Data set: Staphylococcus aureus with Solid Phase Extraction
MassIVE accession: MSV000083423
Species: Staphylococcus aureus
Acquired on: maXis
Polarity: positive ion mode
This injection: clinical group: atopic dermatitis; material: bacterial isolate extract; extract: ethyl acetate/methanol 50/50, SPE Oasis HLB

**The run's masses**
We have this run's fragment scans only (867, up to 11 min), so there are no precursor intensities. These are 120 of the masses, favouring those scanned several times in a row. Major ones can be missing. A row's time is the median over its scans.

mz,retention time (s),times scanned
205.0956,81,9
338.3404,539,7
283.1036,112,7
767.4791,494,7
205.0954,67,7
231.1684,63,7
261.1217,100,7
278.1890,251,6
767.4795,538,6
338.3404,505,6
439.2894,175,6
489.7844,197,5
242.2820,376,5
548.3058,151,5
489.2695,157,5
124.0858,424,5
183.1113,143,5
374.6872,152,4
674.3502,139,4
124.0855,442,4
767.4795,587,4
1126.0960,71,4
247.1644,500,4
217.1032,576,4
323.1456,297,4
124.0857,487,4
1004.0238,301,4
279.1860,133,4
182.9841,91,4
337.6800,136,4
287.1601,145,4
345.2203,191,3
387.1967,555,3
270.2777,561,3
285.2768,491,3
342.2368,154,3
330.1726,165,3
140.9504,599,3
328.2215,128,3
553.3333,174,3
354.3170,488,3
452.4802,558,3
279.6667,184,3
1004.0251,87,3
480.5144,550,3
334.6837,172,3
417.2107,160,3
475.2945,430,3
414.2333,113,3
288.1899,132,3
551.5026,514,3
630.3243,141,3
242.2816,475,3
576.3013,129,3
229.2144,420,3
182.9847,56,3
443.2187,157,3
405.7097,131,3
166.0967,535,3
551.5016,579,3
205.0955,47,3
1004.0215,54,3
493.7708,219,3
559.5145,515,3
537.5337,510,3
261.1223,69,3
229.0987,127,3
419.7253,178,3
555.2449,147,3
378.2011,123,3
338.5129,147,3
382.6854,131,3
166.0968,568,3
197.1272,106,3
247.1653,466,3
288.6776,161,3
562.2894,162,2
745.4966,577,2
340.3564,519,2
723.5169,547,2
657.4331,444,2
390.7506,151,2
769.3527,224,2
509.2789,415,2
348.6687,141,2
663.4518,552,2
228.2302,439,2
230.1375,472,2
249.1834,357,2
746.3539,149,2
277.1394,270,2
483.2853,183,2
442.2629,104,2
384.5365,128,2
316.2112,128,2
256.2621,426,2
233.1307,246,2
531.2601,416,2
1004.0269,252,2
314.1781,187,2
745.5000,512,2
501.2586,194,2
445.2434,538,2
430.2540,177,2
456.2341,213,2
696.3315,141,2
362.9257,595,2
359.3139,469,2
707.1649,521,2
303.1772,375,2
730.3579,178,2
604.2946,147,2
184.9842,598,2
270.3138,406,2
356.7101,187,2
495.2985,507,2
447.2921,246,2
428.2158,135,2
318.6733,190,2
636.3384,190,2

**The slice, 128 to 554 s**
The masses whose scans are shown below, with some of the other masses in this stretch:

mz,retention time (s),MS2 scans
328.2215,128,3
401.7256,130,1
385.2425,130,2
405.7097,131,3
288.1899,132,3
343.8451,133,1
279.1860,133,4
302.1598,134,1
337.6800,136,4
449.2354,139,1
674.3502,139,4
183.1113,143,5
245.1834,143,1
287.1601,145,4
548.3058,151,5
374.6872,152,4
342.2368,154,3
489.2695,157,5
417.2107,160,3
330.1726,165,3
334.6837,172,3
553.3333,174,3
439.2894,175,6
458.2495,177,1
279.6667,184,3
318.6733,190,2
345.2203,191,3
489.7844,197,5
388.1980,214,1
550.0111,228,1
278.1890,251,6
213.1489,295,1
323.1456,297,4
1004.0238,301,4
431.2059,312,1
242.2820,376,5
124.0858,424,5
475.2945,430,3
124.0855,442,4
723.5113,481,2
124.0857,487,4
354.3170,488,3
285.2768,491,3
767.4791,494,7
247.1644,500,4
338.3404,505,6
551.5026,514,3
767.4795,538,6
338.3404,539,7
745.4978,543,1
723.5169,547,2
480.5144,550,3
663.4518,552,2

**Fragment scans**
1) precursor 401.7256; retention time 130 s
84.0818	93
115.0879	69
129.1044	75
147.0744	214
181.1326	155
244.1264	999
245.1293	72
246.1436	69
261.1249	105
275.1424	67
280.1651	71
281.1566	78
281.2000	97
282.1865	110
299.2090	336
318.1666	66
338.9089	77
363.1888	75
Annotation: By mass alone: 147.0744 C5H11N2O3+, 115.0879 C5H11N2O+, 84.0818 C5H10N+.

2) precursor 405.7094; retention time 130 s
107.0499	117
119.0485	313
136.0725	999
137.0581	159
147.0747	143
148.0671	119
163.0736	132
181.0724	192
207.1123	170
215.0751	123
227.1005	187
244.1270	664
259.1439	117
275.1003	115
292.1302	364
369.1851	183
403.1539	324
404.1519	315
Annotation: By mass alone: 147.0747 C5H11N2O3+.

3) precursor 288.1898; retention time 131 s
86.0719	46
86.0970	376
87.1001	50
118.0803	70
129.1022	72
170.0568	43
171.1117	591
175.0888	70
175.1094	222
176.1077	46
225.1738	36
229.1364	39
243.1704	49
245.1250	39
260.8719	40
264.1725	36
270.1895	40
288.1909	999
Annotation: C13H26N3O4+; most likely C13H25N3O4 as [M+H]+. No structure assigned. This scan alone may not settle the call. (p = 0.92).
Peak assignments:
288.1909: C13H26N3O4+ precursor
243.1704: C12H23N2O3+ loss of CH3NO
176.1077: C11H14NO+
171.1117: C8H15N2O2+ loss of C5H11NO2
129.1022: C6H13N2O+ loss of C7H13NO3
86.0970: C5H12N+
86.0719: C3H8N3+

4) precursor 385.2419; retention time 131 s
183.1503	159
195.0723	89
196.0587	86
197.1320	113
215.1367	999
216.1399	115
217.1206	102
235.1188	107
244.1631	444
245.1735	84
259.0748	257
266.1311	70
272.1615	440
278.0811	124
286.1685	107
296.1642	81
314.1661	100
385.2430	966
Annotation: C18H33N4O5+; most likely C18H32N4O5 as [M+H]+. No structure assigned. (p = 0.92). Likely class: Polypeptides. This scan alone may not settle the call.
Peak assignments:
385.2430: C18H33N4O5+ precursor
245.1735: C13H25O4+ loss of C5H8N4O
244.1631: C11H22N3O3+ loss of C7H11NO2
215.1367: C10H19N2O3+ loss of C8H14N2O2
197.1320: C15H17+
196.0587: C9H10NO4+ loss of C9H23N3O
195.0723: C4H11N4O5+ loss of C14H22
183.1503: C10H19N2O+
Candidates for C18H32N4O5 [M+H]+, with the chance of each:
CCC(C)C(N)C(=O)NCC(=O)N1CCCC1C(=O)NC(C(=O)O)C(C)C (in silico) 0.06
CC(C)CC(N)C(=O)NCC(=O)N1CCCC1C(=O)NC(C(=O)O)C(C)C (in silico) 0.06
other 0.88

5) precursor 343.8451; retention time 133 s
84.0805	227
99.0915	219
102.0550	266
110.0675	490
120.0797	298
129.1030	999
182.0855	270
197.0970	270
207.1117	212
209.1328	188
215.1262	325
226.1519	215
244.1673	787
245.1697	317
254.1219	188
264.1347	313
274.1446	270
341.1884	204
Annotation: By mass alone: 102.0550 C4H8NO2+, 99.0915 C5H11N2+, 84.0805 C5H10N+. Commonly read as 84.0805 (lysine or pipecolate immonium), though other structures fit.

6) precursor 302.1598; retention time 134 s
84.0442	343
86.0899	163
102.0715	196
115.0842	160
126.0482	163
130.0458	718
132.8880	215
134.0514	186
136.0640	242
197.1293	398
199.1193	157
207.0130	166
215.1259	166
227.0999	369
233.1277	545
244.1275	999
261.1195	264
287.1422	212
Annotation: Ion formula probably C14H24NO6+. This scan alone may not settle the call.

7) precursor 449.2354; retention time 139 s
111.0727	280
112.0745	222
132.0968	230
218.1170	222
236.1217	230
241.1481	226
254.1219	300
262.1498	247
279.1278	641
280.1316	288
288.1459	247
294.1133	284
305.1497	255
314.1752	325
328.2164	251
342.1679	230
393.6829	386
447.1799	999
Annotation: No annotation.

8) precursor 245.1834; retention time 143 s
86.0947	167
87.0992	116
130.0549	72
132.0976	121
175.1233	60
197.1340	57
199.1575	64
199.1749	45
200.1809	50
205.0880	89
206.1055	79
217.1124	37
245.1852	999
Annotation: C12H25N2O3+; most likely C12H24N2O3 as [M+H]+. No structure assigned.

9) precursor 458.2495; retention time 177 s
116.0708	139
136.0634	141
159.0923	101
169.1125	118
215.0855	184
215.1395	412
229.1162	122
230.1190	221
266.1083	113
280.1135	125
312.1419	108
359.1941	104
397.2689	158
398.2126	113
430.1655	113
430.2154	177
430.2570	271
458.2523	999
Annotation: Mass differences fit CO to 430.2570, C2H4 to 430.2154. By mass alone: 116.0708 C5H10NO2+.

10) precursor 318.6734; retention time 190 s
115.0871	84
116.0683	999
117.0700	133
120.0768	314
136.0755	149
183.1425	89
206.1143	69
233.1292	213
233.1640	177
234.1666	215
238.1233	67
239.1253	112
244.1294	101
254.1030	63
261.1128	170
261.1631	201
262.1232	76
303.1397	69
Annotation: By mass alone: 116.0683 C5H10NO2+, 115.0871 C5H11N2O+.

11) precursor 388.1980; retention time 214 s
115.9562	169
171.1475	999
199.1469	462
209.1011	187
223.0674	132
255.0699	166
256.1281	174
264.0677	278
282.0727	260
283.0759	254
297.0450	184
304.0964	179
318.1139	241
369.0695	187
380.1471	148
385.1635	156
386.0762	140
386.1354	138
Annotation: Unassigned.

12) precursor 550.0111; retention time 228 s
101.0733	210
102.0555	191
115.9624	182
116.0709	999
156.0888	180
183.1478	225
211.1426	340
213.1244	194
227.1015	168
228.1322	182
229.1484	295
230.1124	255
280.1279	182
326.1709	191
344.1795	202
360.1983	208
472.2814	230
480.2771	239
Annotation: By mass alone: 116.0709 C5H10NO2+, 102.0555 C4H8NO2+.

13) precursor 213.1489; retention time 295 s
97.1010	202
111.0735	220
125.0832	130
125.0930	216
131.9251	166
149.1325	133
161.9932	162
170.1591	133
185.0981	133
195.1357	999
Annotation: Ion formula probably C12H21O3+. (p = 0.67).
Peak assignments:
195.1357: C12H19O2+ loss of H2O
149.1325: C11H17+ loss of CH2O2 + H2O
97.1010: C7H13+ loss of C5H8O3

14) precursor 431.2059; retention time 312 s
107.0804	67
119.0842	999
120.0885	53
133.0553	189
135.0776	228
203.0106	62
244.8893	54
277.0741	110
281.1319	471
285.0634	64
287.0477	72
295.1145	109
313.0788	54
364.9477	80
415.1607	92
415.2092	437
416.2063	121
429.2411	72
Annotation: Ion formula probably C24H31O7+. (p = 0.57).
Peak assignments:
295.1145: C15H19O6+ loss of C9H12O
281.1319: C22H17+
119.0842: C9H11+

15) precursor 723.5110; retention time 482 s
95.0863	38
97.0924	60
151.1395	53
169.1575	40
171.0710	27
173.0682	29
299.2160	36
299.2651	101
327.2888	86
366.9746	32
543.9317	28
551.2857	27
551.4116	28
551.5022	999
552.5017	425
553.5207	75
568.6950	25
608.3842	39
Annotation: Ion formula probably C38H76O10P+.
Peak assignments:
553.5207: C35H69O4+ loss of C3H7O6P
551.5022: C35H67O4+ loss of C3H9O6P
327.2888: C20H39O3+
169.1575: C11H21O+

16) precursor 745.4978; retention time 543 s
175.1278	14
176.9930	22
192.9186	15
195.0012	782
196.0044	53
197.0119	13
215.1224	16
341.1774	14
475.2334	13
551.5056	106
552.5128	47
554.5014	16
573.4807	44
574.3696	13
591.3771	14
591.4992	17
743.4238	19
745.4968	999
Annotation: C38H75NaO10P+; most likely C38H75O10P as [M+Na]+. No structure assigned. (p = 0.94). Likely class: Glycerophospholipids.
Peak assignments:
745.4968: C38H75NaO10P+ precursor
551.5056: C35H67O4+ loss of C3H8NaO6P
195.0012: C3H9NaO6P+

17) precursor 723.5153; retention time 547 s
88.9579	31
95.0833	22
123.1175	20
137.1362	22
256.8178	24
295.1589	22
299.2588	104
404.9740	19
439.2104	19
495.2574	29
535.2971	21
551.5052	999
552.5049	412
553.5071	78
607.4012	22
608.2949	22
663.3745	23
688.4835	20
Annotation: Appears at about the same time as scan 16, and the two masses fit one molecule, C38H75O10P, as [M+Na]+ there and [M+H]+ here. So this ion is probably C38H76O10P+.
Peak assignments:
551.5052: C35H67O4+ loss of C3H9O6P
299.2588: C18H35O3+

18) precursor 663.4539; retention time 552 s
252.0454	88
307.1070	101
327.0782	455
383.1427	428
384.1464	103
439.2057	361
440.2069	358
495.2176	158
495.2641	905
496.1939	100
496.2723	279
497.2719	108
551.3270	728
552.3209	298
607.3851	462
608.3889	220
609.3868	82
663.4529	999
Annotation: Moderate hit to Tris(2,4-di-tert-butylphenyl)phosphate, CC(C)(C)c1ccc(OP(=O)(Oc2ccc(C(C)(C)C)cc2C(C)(C)C)Oc2ccc(C(C)(C)C)cc2C(C)(C)C)c(C(C)(C)C)c1; C42H63O4P as [M+H]+. The formula is firmer than the structure. Belongs to Organic acids and derivatives / Organic phosphoric acids and derivatives.
Peak assignments:
663.4529: C42H64O4P+ precursor
551.3270: C34H48O4P+ loss of C8H16
495.2641: C30H40O4P+ loss of C12H24
439.2057: C26H32O4P+
383.1427: C22H24O4P+

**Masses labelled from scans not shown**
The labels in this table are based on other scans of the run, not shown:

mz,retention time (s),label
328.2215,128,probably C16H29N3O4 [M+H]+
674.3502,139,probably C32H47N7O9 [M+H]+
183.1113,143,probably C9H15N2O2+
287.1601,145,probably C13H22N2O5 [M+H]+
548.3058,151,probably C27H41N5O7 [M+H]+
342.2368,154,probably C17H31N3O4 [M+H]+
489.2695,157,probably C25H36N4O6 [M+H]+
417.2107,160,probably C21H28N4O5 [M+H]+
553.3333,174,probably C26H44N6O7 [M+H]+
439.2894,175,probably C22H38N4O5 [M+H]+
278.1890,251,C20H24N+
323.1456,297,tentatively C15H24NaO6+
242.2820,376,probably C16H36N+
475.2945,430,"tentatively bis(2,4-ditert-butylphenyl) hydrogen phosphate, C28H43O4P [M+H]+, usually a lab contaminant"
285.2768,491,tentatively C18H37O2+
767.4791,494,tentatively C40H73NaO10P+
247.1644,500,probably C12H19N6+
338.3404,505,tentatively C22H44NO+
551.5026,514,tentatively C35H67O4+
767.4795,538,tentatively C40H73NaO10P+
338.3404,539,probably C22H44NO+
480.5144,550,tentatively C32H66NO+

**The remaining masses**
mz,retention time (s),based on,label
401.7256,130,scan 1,unknown
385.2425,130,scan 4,probably C18H32N4O5 [M+H]+
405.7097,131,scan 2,unknown
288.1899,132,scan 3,probably C13H25N3O4 [M+H]+
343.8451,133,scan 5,unknown
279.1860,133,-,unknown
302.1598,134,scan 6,tentatively C14H24NO6+
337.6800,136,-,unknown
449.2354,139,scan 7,unknown
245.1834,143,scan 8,probably C12H24N2O3 [M+H]+
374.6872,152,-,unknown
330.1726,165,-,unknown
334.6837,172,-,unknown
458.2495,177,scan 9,unknown
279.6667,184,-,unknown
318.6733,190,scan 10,unknown
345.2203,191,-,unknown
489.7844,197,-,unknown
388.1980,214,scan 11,unknown
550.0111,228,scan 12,unknown
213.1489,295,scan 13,tentatively C12H21O3+
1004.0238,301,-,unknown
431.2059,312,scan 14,tentatively C24H31O7+
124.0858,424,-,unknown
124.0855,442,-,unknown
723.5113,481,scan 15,tentatively C38H76O10P+
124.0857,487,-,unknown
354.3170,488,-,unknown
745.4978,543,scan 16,probably C38H75O10P [M+Na]+
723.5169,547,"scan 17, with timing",probably [M+H]+ of the molecule that gives 745.4978 (C38H75O10P)
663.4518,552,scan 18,"tentatively Tris(2,4-di-tert-butylphenyl)phosphate or an isomer, C42H63O4P [M+H]+, usually a lab contaminant"

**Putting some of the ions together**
- At 543 s, 2 masses probably come from one molecule, C38H75O10P: 745.4978 [M+Na]+ and 723.5169 [M+H]+.